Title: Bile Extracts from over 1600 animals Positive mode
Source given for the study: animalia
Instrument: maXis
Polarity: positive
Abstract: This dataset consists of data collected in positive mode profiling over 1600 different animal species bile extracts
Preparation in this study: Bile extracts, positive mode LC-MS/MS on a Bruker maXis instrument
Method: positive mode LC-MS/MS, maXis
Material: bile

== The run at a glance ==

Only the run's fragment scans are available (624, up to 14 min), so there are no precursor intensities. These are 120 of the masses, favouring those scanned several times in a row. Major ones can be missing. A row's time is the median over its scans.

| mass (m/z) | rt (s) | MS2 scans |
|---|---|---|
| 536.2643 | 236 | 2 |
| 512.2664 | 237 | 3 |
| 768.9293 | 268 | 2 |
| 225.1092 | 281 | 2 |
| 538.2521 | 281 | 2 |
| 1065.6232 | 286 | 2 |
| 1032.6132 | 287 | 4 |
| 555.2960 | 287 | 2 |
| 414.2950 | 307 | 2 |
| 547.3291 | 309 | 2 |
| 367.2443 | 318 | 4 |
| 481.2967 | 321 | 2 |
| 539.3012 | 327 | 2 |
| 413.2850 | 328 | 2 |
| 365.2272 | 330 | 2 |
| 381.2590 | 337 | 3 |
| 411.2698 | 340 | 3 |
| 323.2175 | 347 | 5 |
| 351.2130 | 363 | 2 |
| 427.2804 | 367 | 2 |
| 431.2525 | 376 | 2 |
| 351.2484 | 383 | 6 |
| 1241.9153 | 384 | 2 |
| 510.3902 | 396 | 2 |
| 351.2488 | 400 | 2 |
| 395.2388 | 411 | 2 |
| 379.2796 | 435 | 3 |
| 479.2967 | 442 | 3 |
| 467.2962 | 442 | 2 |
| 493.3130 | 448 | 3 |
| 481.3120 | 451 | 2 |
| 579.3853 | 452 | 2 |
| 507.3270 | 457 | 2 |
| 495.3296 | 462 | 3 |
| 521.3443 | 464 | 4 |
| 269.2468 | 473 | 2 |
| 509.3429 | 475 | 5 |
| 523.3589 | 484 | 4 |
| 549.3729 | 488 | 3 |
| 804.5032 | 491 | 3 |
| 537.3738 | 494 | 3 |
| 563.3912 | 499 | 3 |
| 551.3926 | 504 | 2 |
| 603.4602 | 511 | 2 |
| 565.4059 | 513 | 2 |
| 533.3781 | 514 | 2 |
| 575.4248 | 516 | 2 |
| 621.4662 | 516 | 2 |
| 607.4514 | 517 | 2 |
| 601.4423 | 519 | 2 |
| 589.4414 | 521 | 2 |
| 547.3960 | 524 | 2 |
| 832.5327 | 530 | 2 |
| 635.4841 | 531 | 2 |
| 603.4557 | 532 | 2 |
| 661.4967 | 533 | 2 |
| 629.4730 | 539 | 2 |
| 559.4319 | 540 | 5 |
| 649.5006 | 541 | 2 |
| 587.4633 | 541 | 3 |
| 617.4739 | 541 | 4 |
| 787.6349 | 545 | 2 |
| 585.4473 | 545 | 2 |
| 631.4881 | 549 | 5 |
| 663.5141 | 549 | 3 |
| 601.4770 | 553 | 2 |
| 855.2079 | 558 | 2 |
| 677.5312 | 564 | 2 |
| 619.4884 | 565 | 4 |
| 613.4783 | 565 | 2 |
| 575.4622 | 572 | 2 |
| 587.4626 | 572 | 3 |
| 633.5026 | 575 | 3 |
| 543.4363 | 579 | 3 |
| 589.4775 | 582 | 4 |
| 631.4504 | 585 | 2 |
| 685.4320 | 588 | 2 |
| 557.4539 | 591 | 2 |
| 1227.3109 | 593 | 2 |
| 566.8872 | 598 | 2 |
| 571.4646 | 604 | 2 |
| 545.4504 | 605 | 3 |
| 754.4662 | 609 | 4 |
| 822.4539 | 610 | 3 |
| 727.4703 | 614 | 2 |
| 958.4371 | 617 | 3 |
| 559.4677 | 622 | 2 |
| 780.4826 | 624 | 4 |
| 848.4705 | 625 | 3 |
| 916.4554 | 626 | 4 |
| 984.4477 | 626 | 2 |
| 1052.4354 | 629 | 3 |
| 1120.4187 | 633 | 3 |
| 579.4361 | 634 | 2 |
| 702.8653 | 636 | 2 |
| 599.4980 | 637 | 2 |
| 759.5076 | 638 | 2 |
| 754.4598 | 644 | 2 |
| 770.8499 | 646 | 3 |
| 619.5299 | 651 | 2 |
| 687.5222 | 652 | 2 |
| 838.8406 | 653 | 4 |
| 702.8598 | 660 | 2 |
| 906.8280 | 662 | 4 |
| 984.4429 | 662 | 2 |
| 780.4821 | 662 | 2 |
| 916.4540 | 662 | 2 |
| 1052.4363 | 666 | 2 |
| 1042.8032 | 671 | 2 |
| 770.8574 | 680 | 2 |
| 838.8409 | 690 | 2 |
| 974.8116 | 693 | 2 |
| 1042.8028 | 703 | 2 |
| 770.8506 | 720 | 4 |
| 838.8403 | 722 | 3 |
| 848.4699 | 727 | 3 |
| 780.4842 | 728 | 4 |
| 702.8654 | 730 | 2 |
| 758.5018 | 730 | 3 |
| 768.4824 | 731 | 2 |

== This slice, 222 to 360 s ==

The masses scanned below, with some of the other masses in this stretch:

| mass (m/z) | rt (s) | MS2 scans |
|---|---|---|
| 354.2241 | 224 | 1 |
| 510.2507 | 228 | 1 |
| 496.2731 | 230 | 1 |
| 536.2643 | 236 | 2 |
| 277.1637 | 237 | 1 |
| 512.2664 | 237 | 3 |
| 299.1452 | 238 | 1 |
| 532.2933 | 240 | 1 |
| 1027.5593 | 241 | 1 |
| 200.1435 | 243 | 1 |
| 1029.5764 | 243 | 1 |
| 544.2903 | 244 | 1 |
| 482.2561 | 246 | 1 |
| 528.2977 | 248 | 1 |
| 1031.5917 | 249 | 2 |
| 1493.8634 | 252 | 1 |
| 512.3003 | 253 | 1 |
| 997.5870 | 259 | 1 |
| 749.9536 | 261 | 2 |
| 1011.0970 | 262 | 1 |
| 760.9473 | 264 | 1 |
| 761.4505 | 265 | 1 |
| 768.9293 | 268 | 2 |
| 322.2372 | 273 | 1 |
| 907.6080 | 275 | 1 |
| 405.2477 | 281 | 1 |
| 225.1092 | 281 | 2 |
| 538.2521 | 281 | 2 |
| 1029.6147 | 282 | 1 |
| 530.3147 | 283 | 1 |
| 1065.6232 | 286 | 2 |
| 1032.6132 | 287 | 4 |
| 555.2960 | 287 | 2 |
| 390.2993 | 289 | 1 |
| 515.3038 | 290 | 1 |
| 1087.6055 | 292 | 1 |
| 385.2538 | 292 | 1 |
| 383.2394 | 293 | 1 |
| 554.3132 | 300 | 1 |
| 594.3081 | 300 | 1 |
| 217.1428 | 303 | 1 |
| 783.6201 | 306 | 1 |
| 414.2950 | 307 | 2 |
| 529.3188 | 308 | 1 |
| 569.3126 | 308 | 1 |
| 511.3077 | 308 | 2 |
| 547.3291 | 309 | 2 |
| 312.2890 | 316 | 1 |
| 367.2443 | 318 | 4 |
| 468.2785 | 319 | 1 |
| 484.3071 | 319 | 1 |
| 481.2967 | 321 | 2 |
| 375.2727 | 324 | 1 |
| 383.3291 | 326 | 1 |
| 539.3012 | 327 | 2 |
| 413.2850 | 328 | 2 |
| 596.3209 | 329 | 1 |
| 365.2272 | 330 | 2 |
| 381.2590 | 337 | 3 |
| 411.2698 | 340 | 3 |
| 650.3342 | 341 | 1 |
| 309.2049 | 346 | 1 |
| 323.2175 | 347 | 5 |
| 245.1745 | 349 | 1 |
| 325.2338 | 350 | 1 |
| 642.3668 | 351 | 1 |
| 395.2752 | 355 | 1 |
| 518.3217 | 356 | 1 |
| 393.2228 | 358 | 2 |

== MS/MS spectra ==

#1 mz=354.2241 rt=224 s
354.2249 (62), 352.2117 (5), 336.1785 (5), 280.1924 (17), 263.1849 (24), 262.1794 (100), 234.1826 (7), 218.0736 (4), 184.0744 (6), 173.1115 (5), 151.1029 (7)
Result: Candidate ion formulas, none certain: C19H32NO5+ 0.72. Top candidate: [M+H]+ of C19H31NO5. Under C19H32NO5+: assigned ions: 280.1924 C16H26NO3+, 262.1794 C16H24NO2+.

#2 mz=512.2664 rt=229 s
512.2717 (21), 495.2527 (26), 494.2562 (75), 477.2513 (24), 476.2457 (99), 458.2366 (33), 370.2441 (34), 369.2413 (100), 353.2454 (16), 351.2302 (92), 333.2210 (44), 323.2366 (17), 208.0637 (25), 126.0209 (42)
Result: Ion formula C26H42NO7S+; adduct and structure open.
Peaks: 126.0209 C2H8NO3S+; 208.0637 C7H14NO4S+; 323.2366 C23H31O+; 351.2302 C24H31O2+; 353.2454 C24H33O2+; 369.2413 C24H33O3+; 458.2366 C26H36NO4S+ loss of 3 H2O; 476.2457 C26H38NO5S+ loss of 2 H2O; 494.2562 C26H40NO6S+ loss of H2O; 512.2717 precursor

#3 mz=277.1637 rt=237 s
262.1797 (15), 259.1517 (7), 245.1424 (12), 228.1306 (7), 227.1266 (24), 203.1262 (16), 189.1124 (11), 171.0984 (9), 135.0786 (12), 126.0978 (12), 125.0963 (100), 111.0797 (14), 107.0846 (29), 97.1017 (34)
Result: C13H25O6+; most likely C13H24O6 as [M+H]+. No structure assigned.
Possible structures for C13H24O6 [M+H]+ (probability): 17% bis(2-hydroxyethyl) nonanedioate, O=C(CCCCCCCC(=O)OCCO)OCCO; 12% 9-O-(2,3-dihydroxypropyl) 1-O-methyl nonanedioate, COC(=O)CCCCCCCC(=O)OCC(O)CO (in silico); 4% 9-[2-(2-hydroxyethoxy)ethoxy]-9-oxononanoic acid, O=C(O)CCCCCCCC(=O)OCCOCCO; 67% other
Peaks: 97.1017 C7H13+ loss of C6H12O6; 107.0846 C8H11+; 111.0797 C7H11O+ loss of C6H14O5; 125.0963 C8H13O+ loss of C5H12O5; 189.1124 C9H17O4+ loss of C4H8O2; 203.1262 C10H19O4+ loss of C3H6O2; 227.1266 C12H19O4+; 259.1517 C13H23O5+ loss of H2O

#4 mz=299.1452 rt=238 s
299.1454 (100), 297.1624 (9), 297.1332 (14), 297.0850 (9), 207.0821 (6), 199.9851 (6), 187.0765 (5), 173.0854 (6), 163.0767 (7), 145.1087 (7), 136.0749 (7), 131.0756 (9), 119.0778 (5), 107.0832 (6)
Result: Comes out with scan 3, and the two masses fit one molecule, C13H24O6, as [M+H]+ there and [M+Na]+ here. So this ion is probably C13H24NaO6+.

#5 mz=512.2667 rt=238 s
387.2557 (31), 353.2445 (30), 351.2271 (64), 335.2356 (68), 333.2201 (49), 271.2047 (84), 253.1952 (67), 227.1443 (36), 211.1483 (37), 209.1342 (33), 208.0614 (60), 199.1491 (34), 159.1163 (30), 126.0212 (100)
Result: Ion formula C26H42NO7S+; adduct and structure open. Likely class: Steroids and steroid derivatives.
Peaks: 126.0212 C2H8NO3S+; 159.1163 C12H15+; 199.1491 C15H19+; 208.0614 C10H10NO4+; 211.1483 C16H19+; 253.1952 C19H25+; 271.2047 C19H27O+; 333.2201 C24H29O+; 335.2356 C24H31O+; 353.2445 C24H33O2+

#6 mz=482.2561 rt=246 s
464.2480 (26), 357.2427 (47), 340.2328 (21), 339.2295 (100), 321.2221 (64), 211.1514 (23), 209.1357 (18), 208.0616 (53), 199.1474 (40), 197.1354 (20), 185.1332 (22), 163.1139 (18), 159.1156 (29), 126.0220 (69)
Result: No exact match. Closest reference: taurohyocholic acid, CC(CCC(=O)NCCS(=O)(=O)O)C1CCC2C3C(O)C(O)C4CC(O)CCC4(C)C3CCC12C ([M+H-2H2O]+ 480.2778), shifted by +1.9793 (+O -CH2). Ion formula C25H40NO6S+. The scaffold is a hypothesis.
Peaks: 126.0220 C2H8NO3S+; 159.1156 C12H15+; 163.1139 C8H19OS+; 185.1332 C14H17+; 197.1354 C12H21S+; 199.1474 C15H19+; 209.1357 C13H21S+; 211.1514 C13H23S+; 339.2295 C23H31O2+; 464.2480 C25H38NO5S+ loss of H2O

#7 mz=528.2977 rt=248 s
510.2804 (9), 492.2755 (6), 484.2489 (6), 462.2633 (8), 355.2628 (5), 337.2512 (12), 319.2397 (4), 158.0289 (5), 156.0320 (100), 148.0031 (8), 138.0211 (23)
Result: C27H46NO7S+; most likely C27H45NO7S as [M+H]+. No structure assigned. Likely class: Steroids and steroid derivatives.
Possible structures for C27H45NO7S [M+H]+ (probability): 20% CC(CCC(=O)NC(CO)CS(=O)(=O)O)C1CCC2C3C(=O)CC4CC(O)CCC4(C)C3CCC12C (in silico); 80% other
Peaks: 138.0211 C3H8NO3S+; 156.0320 C3H10NO4S+; 158.0289 C2H8NO7+; 319.2397 C24H31+; 337.2512 C24H33O+; 492.2755 C27H42NO5S+ loss of 2 H2O

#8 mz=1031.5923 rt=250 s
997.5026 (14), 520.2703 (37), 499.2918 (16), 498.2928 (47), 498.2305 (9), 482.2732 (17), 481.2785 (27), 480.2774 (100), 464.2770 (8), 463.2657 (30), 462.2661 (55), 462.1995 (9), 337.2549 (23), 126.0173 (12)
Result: Best ion formula, uncertain: C52H91N2O14S2+. Likely class: Steroids and steroid derivatives.
Peaks: 126.0173 C5H4NO3+; 464.2770 C29H38NO4+

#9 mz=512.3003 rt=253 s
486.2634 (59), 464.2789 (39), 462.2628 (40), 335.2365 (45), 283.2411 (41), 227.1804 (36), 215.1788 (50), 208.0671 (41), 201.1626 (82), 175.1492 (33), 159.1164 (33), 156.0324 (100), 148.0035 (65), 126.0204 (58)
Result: Best ion formula, uncertain: C27H46NO6S+.
Possible structures for C27H45NO6S [M+H]+ (probability): 10% CC(C1CC1C(=O)NCCS(=O)(=O)O)C1CCC2C3C(O)CC4CC(O)CCC4(C)C3CCC12C; 90% other
Peaks: 126.0204 C2H8NO3S+; 156.0324 C3H10NO4S+; 159.1164 C12H15+; 175.1492 C13H19+; 201.1626 C15H21+; 215.1788 C16H23+; 283.2411 C21H31+; 462.2628 C26H40NO4S+; 464.2789 C26H42NO4S+ loss of CH4O2

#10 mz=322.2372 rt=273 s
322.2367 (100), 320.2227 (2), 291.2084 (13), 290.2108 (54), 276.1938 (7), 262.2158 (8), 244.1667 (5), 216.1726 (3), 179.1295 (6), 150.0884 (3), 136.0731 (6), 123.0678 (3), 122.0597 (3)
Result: C19H32NO3+; most likely C19H31NO3 as [M+H]+. No structure assigned.
Possible structures for C19H31NO3 [M+H]+ (probability): 26% methyl 12-(5-hydroxy-6-methyl-2-pyridinyl)dodecanoate, COC(=O)CCCCCCCCCCCc1ccc(O)c(C)n1; 74% other
Peaks: 122.0597 C7H8NO+; 216.1726 C15H22N+ loss of C4H10O3; 262.2158 C17H28NO+ loss of C2H4O2; 276.1938 C17H26NO2+ loss of C2H6O; 290.2108 C18H28NO2+ loss of CH4O; 322.2367 precursor

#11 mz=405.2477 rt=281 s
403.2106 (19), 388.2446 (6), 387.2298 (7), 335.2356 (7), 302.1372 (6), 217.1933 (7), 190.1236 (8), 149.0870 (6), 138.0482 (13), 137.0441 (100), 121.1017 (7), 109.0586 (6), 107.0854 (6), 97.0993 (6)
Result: By mass alone: 121.1017 C9H13+.

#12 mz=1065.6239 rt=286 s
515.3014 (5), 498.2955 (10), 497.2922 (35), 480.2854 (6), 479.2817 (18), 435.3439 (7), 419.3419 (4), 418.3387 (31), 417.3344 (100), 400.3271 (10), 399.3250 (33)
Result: Ion formula C54H97O16S2+; adduct and structure open. Likely class: Steroids and steroid derivatives.
Possible structures for C27H48O8S [2M+H]+ (probability): 24% 5b-Cyprinol sulfate, CC(CCCC(CO)COS(=O)(=O)O)C1CCC2C3C(O)CC4CC(O)CCC4(C)C3CC(O)C12C; 7% CC(CCCC(CO)COS(=O)(=O)O)C1CCC2C3C(O)CC4CC(O)CCC4(C)C3C(O)CC12C; 3% CC(CCCC(C)(O)COS(=O)(=O)O)C1CCC2C3C(O)CC4CC(O)CCC4(C)C3CC(O)C12C; 66% other
Peaks: 417.3344 C27H45O3+; 435.3439 C27H47O4+

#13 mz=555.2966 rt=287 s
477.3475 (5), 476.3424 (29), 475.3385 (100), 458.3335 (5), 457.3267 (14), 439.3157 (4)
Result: C27H48NaO8S+; most likely C27H48O8S as [M+Na]+. No structure assigned. Likely class: Steroids and steroid derivatives.
Peaks: 457.3267 C27H46NaO4+ loss of H2O4S; 475.3385 C27H48NaO5+ loss of SO3

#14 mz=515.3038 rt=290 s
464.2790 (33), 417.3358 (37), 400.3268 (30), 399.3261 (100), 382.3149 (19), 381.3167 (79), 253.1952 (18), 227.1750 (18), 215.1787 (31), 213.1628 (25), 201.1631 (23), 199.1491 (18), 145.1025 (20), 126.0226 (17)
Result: Ion formula C27H47O7S+; adduct and structure open. Likely class: Steroids and steroid derivatives.
Peaks: 145.1025 C11H13+; 199.1491 C15H19+; 201.1631 C15H21+; 213.1628 C16H21+; 215.1787 C16H23+; 253.1952 C19H25+; 381.3167 C24H45OS+ loss of C3H2O6; 399.3261 C24H47O2S+ loss of C3O5; 417.3358 C27H45O3+ loss of H2O4S

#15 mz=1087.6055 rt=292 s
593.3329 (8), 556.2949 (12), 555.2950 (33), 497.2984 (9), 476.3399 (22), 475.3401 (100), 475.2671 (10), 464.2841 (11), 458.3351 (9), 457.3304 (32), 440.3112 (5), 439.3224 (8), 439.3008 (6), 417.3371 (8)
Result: Elutes with scan 13, and together they fit one molecule, C27H48O8S, as [M+Na]+ there and [2M+Na]+ here. The ion is then C54H96NaO16S2+.

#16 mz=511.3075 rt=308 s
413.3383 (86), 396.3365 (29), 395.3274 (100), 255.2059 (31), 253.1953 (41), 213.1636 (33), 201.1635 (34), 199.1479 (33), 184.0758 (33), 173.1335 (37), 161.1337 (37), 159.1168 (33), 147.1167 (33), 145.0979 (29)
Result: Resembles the [M+H-2H2O]+ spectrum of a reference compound (CC(CCCC(C)(O)COS(=O)(=O)O)C1CCC2C3C(O)CC4CC(O)CCC4(C)C3CC(O)C12C, m/z 497.2931); the precursor differs by +CH2. Ion formula C28H47O6S+. The formula is firmer than the structure.
Peaks: 147.1167 C11H15+; 159.1168 C12H15+; 161.1337 C12H17+; 173.1335 C13H17+; 199.1479 C15H19+; 201.1635 C15H21+; 213.1636 C16H21+; 253.1953 C19H25+; 413.3383 C28H45O2+ loss of H2O4S

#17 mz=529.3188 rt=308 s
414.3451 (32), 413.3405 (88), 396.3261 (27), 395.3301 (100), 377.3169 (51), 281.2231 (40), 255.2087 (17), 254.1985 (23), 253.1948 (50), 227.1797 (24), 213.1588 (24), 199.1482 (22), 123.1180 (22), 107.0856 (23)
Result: Ion formula C28H49O7S+; adduct and structure open. Likely class: Steroids and steroid derivatives.
Peaks: 107.0856 C8H11+; 123.1180 C9H15+; 199.1482 C15H19+; 227.1797 C17H23+; 253.1948 C19H25+; 255.2087 C19H27+; 395.3301 C25H47OS+ loss of C3H2O6; 413.3405 C25H49O2S+ loss of C3O5

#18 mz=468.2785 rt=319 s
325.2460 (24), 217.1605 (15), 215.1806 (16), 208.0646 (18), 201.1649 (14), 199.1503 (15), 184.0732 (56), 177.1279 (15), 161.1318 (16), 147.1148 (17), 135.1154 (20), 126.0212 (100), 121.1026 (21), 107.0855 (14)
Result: By mass alone: 121.1026 C9H13+. Candidate ion formulas, none certain: C25H42NO5S+ 0.44.

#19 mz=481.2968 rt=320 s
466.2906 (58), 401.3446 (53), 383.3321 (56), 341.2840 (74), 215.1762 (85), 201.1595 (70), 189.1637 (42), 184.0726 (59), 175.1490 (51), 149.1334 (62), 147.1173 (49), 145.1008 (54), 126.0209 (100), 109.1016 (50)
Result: Mass differences fit SO3 to 401.3446. By mass alone: 149.1334 C11H17+, 147.1173 C11H15+, 109.1016 C8H13+.

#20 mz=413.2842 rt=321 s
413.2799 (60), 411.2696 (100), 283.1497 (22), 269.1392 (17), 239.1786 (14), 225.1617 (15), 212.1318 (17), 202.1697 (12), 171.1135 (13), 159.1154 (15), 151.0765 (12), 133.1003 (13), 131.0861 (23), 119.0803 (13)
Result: By mass alone: 131.0861 C10H11+, 119.0803 C4H11N2O2+.

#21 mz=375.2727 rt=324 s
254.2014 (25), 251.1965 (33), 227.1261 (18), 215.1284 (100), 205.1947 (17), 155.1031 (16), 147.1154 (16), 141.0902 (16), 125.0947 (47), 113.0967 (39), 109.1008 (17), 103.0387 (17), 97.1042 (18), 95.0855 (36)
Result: Candidate ion formulas, none certain: C20H39O6+ 0.55. Top candidate: [M+H]+ of C20H38O6. Under C20H39O6+: fragment formulas: 215.1284 C11H19O4+, 205.1947 C15H25+, 147.1154 C11H15+, 141.0902 C8H13O2+, 125.0947 C8H13O+, 113.0967 C7H13O+, 109.1008 C8H13+, 103.0387 C4H7O3+, 95.0855 C7H11+.

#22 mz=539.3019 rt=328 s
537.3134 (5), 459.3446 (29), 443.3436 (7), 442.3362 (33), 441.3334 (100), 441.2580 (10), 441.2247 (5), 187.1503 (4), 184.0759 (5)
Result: C27H48NaO7S+; most likely C27H48O7S as [M+Na]+. No structure assigned. Likely class: Steroids and steroid derivatives.
Peaks: 187.1503 C11H23S+; 441.2247 C21H38NaO6S+ loss of C6H10O; 441.3334 C27H46NaO3+ loss of H2O4S; 459.3446 C27H48NaO4+ loss of SO3

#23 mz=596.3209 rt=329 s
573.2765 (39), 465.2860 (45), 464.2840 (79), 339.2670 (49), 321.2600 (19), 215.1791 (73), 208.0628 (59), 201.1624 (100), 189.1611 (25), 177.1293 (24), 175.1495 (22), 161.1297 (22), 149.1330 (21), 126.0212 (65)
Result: Tentatively CC(CCC(O)C(C)C(=O)NCCS(=O)(=O)O)C1CCC2C3C(O)CC4CC(O)CCC4(C)C3CC(O)C12C or a related isomer (C29H51NO8S, [M+Na]+). Likely class: Steroids and steroid derivatives. This scan alone may not settle the call.
Possible structures for C29H51NO8S [M+Na]+ (probability): 18% CC(CCC(O)C(C)C(=O)NCCS(=O)(=O)O)C1CCC2C3C(O)CC4CC(O)CCC4(C)C3CC(O)C12C; 82% other
Peaks: 126.0212 C2H8NO3S+; 149.1330 C11H17+; 177.1293 C9H21OS+; 208.0628 C7H14NO4S+

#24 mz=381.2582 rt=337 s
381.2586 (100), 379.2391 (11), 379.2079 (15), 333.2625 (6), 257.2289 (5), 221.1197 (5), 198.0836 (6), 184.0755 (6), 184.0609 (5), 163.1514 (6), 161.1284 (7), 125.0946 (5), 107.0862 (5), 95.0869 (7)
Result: By mass alone: 107.0862 C8H11+, 95.0869 C7H11+.

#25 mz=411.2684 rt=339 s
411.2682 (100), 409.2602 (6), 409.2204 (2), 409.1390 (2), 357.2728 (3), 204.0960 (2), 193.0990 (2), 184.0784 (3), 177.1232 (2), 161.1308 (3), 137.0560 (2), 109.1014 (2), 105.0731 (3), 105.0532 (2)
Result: By mass alone: 109.1014 C8H13+, 105.0532 C4H9O3+.

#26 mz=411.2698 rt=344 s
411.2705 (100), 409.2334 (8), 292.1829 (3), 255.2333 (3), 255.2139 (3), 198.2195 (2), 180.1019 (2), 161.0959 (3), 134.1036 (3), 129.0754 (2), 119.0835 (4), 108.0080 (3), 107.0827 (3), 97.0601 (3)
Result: No confident match or formula.

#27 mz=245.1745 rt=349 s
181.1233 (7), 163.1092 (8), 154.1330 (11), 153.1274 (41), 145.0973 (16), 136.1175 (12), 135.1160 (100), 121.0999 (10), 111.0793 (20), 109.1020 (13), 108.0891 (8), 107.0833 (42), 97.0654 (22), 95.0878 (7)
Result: C13H25O4+; most likely C13H24O4 as [M+H]+. No structure assigned.
Peaks: 97.0654 C6H9O+ loss of C7H16O3; 109.1020 C8H13+ loss of C5H12O4; 111.0793 C7H11O+ loss of C6H14O3; 121.0999 C9H13+; 135.1160 C10H15+; 153.1274 C10H17O+ loss of C3H8O3; 181.1233 C11H17O2+

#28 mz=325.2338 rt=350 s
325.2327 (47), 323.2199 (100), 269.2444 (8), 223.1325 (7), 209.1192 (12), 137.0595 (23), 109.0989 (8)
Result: Best ion formula, uncertain: C19H33O4+. This scan alone may not settle the call.

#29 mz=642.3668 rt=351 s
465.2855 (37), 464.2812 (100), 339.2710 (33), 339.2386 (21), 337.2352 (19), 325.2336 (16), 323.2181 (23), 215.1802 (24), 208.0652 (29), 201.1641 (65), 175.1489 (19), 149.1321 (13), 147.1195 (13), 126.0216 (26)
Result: Unknown.

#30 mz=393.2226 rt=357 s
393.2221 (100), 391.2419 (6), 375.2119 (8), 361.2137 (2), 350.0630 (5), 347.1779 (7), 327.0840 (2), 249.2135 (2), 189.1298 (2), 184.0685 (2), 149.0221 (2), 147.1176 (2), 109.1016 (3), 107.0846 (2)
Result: Mass differences fit H2O to 375.2119. By mass alone: 109.1016 C8H13+.

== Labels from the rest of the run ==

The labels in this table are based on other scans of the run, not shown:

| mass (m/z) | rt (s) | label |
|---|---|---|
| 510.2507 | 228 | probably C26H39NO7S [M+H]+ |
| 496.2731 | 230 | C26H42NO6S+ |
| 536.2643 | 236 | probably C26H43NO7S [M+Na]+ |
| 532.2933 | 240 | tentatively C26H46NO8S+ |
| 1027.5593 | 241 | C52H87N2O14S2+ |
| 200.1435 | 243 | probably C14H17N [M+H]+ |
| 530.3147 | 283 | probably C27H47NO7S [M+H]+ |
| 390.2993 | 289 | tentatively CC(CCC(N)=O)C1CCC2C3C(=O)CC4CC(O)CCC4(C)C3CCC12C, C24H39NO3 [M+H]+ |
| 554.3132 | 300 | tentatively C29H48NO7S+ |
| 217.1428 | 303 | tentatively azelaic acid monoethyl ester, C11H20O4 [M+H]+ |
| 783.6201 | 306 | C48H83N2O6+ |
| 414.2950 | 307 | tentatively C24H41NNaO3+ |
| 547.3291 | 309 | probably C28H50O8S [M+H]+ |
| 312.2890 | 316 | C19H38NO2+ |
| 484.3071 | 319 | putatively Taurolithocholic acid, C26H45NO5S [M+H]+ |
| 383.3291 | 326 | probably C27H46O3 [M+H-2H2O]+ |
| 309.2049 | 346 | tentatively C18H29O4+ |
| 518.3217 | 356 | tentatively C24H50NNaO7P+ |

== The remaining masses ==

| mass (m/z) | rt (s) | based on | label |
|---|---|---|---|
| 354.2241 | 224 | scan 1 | no label |
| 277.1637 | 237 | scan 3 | probably C13H24O6 [M+H]+ |
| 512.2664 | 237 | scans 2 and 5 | C26H42NO7S+ |
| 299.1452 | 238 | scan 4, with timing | probably [M+Na]+ of the molecule that gives 277.1637 (C13H24O6) |
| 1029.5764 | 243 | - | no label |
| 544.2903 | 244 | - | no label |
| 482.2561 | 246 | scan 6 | C25H40NO6S+ |
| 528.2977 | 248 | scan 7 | probably C27H45NO7S [M+H]+ |
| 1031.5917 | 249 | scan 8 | tentatively C52H91N2O14S2+ |
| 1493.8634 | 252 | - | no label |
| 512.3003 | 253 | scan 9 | tentatively C27H46NO6S+ |
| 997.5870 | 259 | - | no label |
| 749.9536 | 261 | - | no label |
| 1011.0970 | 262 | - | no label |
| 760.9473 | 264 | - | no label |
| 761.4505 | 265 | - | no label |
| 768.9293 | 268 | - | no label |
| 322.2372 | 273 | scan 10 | probably C19H31NO3 [M+H]+ |
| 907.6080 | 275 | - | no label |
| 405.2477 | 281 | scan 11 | no label |
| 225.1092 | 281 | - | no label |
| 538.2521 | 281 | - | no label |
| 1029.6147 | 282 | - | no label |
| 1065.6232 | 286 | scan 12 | C54H97O16S2+ |
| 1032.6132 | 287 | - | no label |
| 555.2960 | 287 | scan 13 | probably C27H48O8S [M+Na]+ |
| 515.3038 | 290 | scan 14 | C27H47O7S+ |
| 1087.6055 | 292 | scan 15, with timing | probably [2M+Na]+ of the molecule that gives 555.2960 (C27H48O8S) |
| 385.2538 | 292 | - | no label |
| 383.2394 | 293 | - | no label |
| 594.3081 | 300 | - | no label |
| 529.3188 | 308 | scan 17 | C28H49O7S+ |
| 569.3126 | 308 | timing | probably [M+Na]+ of the molecule that gives 547.3291 (C28H50O8S) |
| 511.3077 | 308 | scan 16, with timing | probably [M+H-2H2O]+ of the molecule that gives 547.3291 (C28H50O8S) |
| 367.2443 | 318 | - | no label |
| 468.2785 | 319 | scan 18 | no label |
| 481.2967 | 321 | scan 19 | no label |
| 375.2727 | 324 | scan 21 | no label |
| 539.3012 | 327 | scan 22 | probably C27H48O7S [M+Na]+ |
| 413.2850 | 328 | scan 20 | no label |
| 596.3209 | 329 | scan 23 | tentatively CC(CCC(O)C(C)C(=O)NCCS(=O)(=O)O)C1CCC2C3C(O)CC4CC(O)CCC4(C)C3CC(O)C12C or an isomer, C29H51NO8S [M+Na]+ |
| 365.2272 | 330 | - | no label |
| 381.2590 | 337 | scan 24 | no label |
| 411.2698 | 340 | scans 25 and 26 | no label |
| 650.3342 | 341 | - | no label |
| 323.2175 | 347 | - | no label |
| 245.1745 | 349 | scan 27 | probably C13H24O4 [M+H]+ |
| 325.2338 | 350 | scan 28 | tentatively C19H33O4+ |
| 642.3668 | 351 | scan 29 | no label |
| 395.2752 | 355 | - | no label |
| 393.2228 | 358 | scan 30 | no label |

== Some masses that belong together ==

- At 237 s, 2 masses probably come from one molecule, C13H24O6: 277.1637 [M+H]+ and 299.1452 [M+Na]+.
- At 287 s, 2 masses probably come from one molecule, C27H48O8S: 555.2960 [M+Na]+ and 1087.6055 [2M+Na]+.
- At 309 s, 3 masses probably come from one molecule, C28H50O8S: 547.3291 [M+H]+, 569.3126 [M+Na]+ and 511.3077 [M+H-2H2O]+.